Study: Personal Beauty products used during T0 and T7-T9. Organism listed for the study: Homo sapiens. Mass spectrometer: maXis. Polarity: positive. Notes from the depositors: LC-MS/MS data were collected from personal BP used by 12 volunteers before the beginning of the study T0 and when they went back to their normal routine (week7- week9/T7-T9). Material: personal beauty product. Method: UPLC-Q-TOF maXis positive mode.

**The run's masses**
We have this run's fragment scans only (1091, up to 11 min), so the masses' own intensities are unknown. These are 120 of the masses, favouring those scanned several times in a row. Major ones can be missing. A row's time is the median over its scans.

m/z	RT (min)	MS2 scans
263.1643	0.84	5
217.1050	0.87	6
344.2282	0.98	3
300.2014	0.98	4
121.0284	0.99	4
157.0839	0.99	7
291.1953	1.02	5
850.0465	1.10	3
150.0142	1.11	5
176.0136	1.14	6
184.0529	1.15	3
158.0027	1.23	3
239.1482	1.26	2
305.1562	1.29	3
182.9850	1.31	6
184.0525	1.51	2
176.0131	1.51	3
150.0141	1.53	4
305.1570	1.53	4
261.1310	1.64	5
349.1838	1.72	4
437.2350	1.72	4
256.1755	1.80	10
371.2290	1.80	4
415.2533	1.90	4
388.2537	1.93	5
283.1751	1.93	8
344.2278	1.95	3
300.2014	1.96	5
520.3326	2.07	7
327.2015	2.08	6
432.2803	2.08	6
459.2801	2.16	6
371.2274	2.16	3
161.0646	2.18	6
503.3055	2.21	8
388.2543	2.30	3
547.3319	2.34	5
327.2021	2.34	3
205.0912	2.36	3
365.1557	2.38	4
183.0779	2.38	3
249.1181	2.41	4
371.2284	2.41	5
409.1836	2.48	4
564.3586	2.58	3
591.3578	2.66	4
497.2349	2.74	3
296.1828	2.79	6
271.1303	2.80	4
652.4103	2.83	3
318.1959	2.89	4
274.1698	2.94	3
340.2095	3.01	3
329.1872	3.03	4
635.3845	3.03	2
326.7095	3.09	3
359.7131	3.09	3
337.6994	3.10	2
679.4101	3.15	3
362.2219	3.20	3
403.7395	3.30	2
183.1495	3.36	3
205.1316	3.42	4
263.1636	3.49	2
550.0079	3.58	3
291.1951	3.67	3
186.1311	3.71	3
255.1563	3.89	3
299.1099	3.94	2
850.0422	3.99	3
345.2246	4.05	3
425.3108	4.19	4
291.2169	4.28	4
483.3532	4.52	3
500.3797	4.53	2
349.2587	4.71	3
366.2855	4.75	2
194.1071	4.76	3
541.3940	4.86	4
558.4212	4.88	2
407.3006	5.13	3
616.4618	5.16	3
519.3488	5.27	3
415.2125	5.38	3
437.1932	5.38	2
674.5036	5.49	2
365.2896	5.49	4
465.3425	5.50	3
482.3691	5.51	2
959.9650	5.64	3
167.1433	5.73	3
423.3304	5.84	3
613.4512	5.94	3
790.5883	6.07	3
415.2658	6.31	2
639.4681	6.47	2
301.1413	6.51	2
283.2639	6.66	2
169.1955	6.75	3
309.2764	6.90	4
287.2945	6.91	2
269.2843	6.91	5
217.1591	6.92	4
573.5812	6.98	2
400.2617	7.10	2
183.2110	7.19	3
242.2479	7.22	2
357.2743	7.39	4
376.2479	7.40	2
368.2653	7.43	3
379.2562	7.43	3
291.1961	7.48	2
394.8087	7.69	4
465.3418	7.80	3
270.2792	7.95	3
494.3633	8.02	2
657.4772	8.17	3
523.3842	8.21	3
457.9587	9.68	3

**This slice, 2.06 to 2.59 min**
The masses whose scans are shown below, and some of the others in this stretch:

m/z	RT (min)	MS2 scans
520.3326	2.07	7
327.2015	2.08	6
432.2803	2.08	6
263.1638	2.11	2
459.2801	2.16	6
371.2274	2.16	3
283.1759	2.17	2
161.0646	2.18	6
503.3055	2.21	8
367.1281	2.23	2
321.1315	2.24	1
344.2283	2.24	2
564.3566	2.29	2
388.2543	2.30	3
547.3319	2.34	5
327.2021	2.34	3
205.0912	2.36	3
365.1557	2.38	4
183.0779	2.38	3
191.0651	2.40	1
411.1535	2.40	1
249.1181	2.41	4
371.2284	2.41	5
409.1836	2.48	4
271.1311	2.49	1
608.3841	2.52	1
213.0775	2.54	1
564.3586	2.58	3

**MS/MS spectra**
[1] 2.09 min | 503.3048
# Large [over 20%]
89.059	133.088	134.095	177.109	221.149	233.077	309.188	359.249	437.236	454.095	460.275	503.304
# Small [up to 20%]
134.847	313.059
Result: The ion is C22H47O12+. This scan alone may not settle the call. Some main peaks are unassigned, so the spectrum may be mixed.

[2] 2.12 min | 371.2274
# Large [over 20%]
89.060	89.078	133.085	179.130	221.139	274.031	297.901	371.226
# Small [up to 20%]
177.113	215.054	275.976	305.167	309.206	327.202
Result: The ion is C16H35O9+.

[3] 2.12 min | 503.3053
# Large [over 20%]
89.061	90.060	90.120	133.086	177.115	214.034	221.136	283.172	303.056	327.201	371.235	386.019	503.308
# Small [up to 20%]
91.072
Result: Likely undecaethylene glycol, OCCOCCOCCOCCOCCOCCOCCOCCOCCOCCOCCO (C22H46O12, [M+H]+). Some main peaks are unassigned, so the spectrum may be mixed.

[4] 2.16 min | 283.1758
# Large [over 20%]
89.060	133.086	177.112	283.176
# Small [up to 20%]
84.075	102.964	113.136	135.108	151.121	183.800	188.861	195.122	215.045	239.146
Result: [M+H]+ of C12H26O7; best candidate, uncertain: Hexaethylene glycol, OCCOCCOCCOCCOCCOCCO. This scan alone may not settle the call. Estimated probability 0.52.
Peak assignments:
  m/z 89.060 C4H9O2+
  m/z 133.086 C6H13O3+
  m/z 177.112 C8H17O4+
  m/z 195.122 C8H19O5+ (loss of C4H8O2)
  m/z 283.176 C12H27O7+ precursor
Possible structures for C12H26O7 [M+H]+ (probability):
  52% Hexaethylene glycol, OCCOCCOCCOCCOCCOCCO
  48% none of these

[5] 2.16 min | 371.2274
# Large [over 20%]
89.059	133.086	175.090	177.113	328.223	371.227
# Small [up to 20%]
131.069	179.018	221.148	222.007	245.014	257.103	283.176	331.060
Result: The ion is C16H35O9+.

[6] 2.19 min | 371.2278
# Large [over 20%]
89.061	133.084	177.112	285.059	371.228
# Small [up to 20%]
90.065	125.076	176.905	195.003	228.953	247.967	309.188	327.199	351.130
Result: Tentative composition C16H35O9+. Some main peaks are unassigned, so the spectrum may be mixed.

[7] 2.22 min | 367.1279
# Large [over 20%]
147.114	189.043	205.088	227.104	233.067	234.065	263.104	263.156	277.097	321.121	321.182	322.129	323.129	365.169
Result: Mass differences fit CH2O2 to 321.121. Ranked ion formulas (unconfirmed): C20H19N2O5+ 0.53. The first would be C20H18N2O5 as [M+H]+. Assuming C20H19N2O5+: fragment formulas: 321.121 C19H17N2O3+, 277.097 C17H13N2O2+. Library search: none.

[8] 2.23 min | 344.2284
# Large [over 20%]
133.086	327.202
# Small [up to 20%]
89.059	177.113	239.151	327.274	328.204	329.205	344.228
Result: C14H30O8, seen as [M+NH4]+; assigned to heptaethylene glycol, OCCOCCOCCOCCOCCOCCOCCO. Estimated probability 0.94.
Peak assignments:
  m/z 89.059 C4H9O2+
  m/z 133.086 C6H13O3+
  m/z 177.113 C8H17O4+
  m/z 327.202 C14H31O8+ (loss of NH3)
  m/z 344.228 C14H34NO8+ precursor
Possible structures for C14H30O8 [M+NH4]+ (probability):
  94% heptaethylene glycol, OCCOCCOCCOCCOCCOCCOCCO
  6% none of these

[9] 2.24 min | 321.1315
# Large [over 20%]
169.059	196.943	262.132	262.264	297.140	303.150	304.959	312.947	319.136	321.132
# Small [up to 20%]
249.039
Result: Elutes with scan 4, and the two masses fit one molecule, C12H26O7, as [M+H]+ there and [M+K]+ here. The ion is then C12H26KO7+.

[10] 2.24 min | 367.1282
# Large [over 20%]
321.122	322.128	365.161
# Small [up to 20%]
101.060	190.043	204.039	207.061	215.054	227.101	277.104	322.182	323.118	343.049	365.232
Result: Mass differences fit CH2O2 to 321.122. No confident formula. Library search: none.

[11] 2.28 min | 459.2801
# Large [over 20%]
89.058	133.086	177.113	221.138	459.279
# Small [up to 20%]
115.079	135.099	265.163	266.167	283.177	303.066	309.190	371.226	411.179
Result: C20H42O11, [M+H]+: decaethylene glycol or an isomer (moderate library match). OCCOCCOCCOCCOCCOCCOCCOCCOCCOCCO.
Peak assignments:
  m/z 133.086 C6H13O3+
  m/z 177.113 C8H17O4+
  m/z 221.138 C10H21O5+
  m/z 265.163 C12H25O6+
  m/z 283.177 C12H27O7+
  m/z 309.190 C14H29O7+
  m/z 371.226 C16H35O9+ (loss of C4H8O2)
  m/z 459.279 C20H43O11+ precursor

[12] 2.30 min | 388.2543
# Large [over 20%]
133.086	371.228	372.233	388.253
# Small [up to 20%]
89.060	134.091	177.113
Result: Likely Octaethylene glycol, OCCOCCOCCOCCOCCOCCOCCOCCO (C16H34O9, [M+NH4]+). Estimated probability 0.86.
Peak assignments:
  m/z 89.060 C4H9O2+
  m/z 133.086 C6H13O3+
  m/z 177.113 C8H17O4+
  m/z 371.228 C16H35O9+ (loss of NH3)
  m/z 388.253 C16H38NO9+ precursor
Possible structures for C16H34O9 [M+NH4]+ (probability):
  86% Octaethylene glycol, OCCOCCOCCOCCOCCOCCOCCOCCO
  14% none of these

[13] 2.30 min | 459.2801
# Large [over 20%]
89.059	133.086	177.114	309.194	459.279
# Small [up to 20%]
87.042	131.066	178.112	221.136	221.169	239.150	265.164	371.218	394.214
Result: The ion is C20H43O11+. May be an in-source fragment.

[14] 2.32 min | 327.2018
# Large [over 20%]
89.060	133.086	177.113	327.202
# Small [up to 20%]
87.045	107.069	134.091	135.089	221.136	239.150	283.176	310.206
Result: The ion is C14H31O8+. May be an in-source fragment. Estimated probability 1.00.
Peak assignments:
  m/z 87.045 C4H7O2+
  m/z 89.060 C4H9O2+
  m/z 107.069 C4H11O3+
  m/z 133.086 C6H13O3+
  m/z 177.113 C8H17O4+
  m/z 221.136 C10H21O5+
  m/z 239.150 C10H23O6+ (loss of C4H8O2)
  m/z 283.176 C12H27O7+ (loss of C2H4O)
  m/z 327.202 C14H31O8+ precursor

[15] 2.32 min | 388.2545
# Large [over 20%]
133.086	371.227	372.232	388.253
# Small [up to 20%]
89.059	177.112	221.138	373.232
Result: Likely Octaethylene glycol, OCCOCCOCCOCCOCCOCCOCCOCCO (C16H34O9, [M+NH4]+). Estimated probability 0.86.
Peak assignments:
  m/z 89.059 C4H9O2+
  m/z 133.086 C6H13O3+
  m/z 177.112 C8H17O4+
  m/z 371.227 C16H35O9+ (loss of NH3)
  m/z 388.253 C16H38NO9+ precursor
Possible structures for C16H34O9 [M+NH4]+ (probability):
  86% Octaethylene glycol, OCCOCCOCCOCCOCCOCCOCCOCCO
  14% none of these

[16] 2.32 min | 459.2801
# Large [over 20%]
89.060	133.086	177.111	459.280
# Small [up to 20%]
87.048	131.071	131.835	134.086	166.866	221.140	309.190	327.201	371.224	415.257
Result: The ion is C20H43O11+. May be an in-source fragment. Estimated probability 0.98.
Peak assignments:
  m/z 89.060 C4H9O2+
  m/z 131.071 C6H11O3+
  m/z 133.086 C6H13O3+
  m/z 177.111 C8H17O4+
  m/z 221.140 C10H21O5+
  m/z 309.190 C14H29O7+
  m/z 327.201 C14H31O8+
  m/z 459.280 C20H43O11+ precursor

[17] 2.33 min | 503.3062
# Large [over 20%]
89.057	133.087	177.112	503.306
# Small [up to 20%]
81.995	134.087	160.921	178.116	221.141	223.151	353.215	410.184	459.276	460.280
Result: The ion is C22H47O12+.

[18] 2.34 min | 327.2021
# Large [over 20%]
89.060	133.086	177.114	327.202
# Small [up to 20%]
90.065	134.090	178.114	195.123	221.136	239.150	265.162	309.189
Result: The ion is C14H31O8+. Estimated probability 1.00. Class: Organooxygen compounds. May be an in-source fragment.
Peak assignments:
  m/z 89.060 C4H9O2+
  m/z 133.086 C6H13O3+
  m/z 195.123 C8H19O5+
  m/z 221.136 C10H21O5+
  m/z 239.150 C10H23O6+ (loss of C4H8O2)
  m/z 265.162 C12H25O6+ (loss of C2H6O2)
  m/z 309.189 C14H29O7+ (loss of H2O)
  m/z 327.202 C14H31O8+ precursor

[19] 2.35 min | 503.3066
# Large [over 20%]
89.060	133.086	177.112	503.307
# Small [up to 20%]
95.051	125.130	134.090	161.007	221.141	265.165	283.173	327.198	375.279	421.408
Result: Likely undecaethylene glycol, OCCOCCOCCOCCOCCOCCOCCOCCOCCOCCOCCO (C22H46O12, [M+H]+).

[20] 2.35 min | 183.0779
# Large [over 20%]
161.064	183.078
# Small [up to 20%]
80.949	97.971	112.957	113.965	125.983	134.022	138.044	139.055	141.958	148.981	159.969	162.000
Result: Tentative composition C6H16O4P+. The call may need more than this one scan. Some main peaks are unassigned, so the spectrum may be mixed.

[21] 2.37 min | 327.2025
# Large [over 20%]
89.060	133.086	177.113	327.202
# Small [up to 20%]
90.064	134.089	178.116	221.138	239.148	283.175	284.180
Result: The ion is C14H31O8+. May be an in-source fragment. Estimated probability 1.00.
Peak assignments:
  m/z 89.060 C4H9O2+
  m/z 133.086 C6H13O3+
  m/z 177.113 C8H17O4+
  m/z 221.138 C10H21O5+
  m/z 239.148 C10H23O6+ (loss of C4H8O2)
  m/z 283.175 C12H27O7+ (loss of C2H4O)
  m/z 327.202 C14H31O8+ precursor

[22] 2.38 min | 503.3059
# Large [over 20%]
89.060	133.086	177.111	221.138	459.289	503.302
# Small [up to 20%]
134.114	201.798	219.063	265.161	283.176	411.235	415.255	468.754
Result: Likely undecaethylene glycol, OCCOCCOCCOCCOCCOCCOCCOCCOCCOCCOCCO (C22H46O12, [M+H]+). Estimated probability 0.85.
Peak assignments:
  m/z 89.060 C4H9O2+
  m/z 133.086 C6H13O3+
  m/z 177.111 C8H17O4+
  m/z 219.063 C12H11O4+
  m/z 221.138 C10H21O5+
  m/z 283.176 C12H27O7+
  m/z 415.255 C18H39O10+ (loss of C4H8O2)
  m/z 503.302 C22H47O12+ precursor
Possible structures for C22H46O12 [M+H]+ (probability):
  85% undecaethylene glycol, OCCOCCOCCOCCOCCOCCOCCOCCOCCOCCOCCO
  15% none of these

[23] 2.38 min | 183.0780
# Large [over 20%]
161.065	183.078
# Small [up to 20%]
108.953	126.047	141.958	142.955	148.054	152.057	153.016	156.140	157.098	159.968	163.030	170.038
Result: Tentative composition C6H16O4P+. The call may need more than this one scan.

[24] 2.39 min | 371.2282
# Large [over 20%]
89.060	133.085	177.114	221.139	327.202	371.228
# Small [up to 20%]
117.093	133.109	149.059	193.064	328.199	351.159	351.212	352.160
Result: The ion is C16H35O9+. This scan alone may not settle the call. Estimated probability 0.92.
Peak assignments:
  m/z 89.060 C4H9O2+
  m/z 133.085 C6H13O3+
  m/z 149.059 C9H9O2+
  m/z 221.139 C10H21O5+
  m/z 327.202 C14H31O8+ (loss of C2H4O)
  m/z 371.228 C16H35O9+ precursor

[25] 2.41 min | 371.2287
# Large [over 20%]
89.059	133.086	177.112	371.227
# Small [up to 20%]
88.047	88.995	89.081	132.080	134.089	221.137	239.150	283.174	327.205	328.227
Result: The ion is C16H35O9+. This scan alone may not settle the call. Estimated probability 0.93.
Peak assignments:
  m/z 89.059 C4H9O2+
  m/z 133.086 C6H13O3+
  m/z 177.112 C8H17O4+
  m/z 221.137 C10H21O5+
  m/z 239.150 C10H23O6+
  m/z 283.174 C12H27O7+ (loss of C4H8O2)
  m/z 371.227 C16H35O9+ precursor

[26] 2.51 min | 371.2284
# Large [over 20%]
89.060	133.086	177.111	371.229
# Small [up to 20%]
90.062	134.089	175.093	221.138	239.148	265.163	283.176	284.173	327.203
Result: The ion is C16H35O9+. Estimated probability 1.00.
Peak assignments:
  m/z 89.060 C4H9O2+
  m/z 133.086 C6H13O3+
  m/z 177.111 C8H17O4+
  m/z 221.138 C10H21O5+
  m/z 239.148 C10H23O6+
  m/z 265.163 C12H25O6+
  m/z 283.176 C12H27O7+ (loss of C4H8O2)
  m/z 327.203 C14H31O8+ (loss of C2H4O)
  m/z 371.229 C16H35O9+ precursor

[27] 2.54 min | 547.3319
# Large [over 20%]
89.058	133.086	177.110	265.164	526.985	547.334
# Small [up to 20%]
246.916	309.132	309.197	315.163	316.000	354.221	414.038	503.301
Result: [M+H]+ of C24H50O13; best candidate, uncertain: dodecaethylene glycol, OCCOCCOCCOCCOCCOCCOCCOCCOCCOCCOCCOCCO.

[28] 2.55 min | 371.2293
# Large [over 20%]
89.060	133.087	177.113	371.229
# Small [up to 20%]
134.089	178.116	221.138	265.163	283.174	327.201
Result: The ion is C16H35O9+. Estimated probability 1.00.
Peak assignments:
  m/z 89.060 C4H9O2+
  m/z 133.087 C6H13O3+
  m/z 177.113 C8H17O4+
  m/z 221.138 C10H21O5+
  m/z 265.163 C12H25O6+
  m/z 283.174 C12H27O7+ (loss of C4H8O2)
  m/z 327.201 C14H31O8+ (loss of C2H4O)
  m/z 371.229 C16H35O9+ precursor

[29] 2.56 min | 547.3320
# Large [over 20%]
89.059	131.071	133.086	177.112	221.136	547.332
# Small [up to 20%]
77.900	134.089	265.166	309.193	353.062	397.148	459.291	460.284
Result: [M+H]+ of C24H50O13; best candidate, uncertain: dodecaethylene glycol, OCCOCCOCCOCCOCCOCCOCCOCCOCCOCCOCCOCCO.

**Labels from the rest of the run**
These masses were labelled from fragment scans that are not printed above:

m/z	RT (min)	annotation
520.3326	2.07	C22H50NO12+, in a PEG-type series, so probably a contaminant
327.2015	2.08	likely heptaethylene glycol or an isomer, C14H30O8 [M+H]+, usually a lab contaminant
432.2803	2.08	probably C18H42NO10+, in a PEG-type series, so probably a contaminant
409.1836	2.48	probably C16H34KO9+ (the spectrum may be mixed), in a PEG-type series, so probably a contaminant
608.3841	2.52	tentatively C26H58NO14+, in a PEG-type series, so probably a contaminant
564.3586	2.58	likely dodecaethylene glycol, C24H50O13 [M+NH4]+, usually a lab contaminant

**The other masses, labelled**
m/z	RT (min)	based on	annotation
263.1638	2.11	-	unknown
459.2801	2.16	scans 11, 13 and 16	tentatively decaethylene glycol or an isomer, C20H42O11 [M+H]+, usually a lab contaminant
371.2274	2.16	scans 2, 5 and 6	probably C16H35O9+, in a PEG-type series, so probably a contaminant
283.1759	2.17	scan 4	tentatively Hexaethylene glycol, C12H26O7 [M+H]+, usually a lab contaminant
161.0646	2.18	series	probably an ethoxylated polymer, in a series with steps of C2H4O
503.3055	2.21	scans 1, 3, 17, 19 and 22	likely undecaethylene glycol, C22H46O12 [M+H]+ (the spectrum may be mixed), usually a lab contaminant
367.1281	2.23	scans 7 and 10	unknown
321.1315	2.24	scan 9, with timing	probably [M+K]+ of the molecule that gives 283.1759 (tentatively Hexaethylene glycol), usually a lab contaminant
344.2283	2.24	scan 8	heptaethylene glycol, C14H30O8 [M+NH4]+, usually a lab contaminant
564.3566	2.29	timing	probably [M+NH4]+ of the molecule that gives 547.3319 (tentatively dodecaethylene glycol), usually a lab contaminant
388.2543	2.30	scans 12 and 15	likely Octaethylene glycol, C16H34O9 [M+NH4]+, usually a lab contaminant
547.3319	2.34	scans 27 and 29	tentatively dodecaethylene glycol, C24H50O13 [M+H]+, usually a lab contaminant
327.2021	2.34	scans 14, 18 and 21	C14H31O8+, in a PEG-type series, so probably a contaminant
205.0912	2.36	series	probably an ethoxylated polymer, in a series with steps of C2H4O
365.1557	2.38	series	probably an ethoxylated polymer, in a series with steps of C2H4O
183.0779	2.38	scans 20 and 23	tentatively C6H16O4P+ (the spectrum may be mixed), in a PEG-type series, so probably a contaminant
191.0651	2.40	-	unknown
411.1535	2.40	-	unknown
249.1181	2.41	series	probably an ethoxylated polymer, in a series with steps of C2H4O
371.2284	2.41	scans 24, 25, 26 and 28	probably C16H35O9+, in a PEG-type series, so probably a contaminant
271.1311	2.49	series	probably an ethoxylated polymer, in a series with steps of C2H4O
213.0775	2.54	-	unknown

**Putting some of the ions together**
- At 2.17 min, 2 masses probably come from one molecule, tentatively Hexaethylene glycol (C12H26O7), usually a lab contaminant: 283.1759 [M+H]+ and 321.1315 [M+K]+.
- At 2.34 min, 2 masses probably come from one molecule, tentatively dodecaethylene glycol (C24H50O13), usually a lab contaminant: 547.3319 [M+H]+ and 564.3566 [M+NH4]+.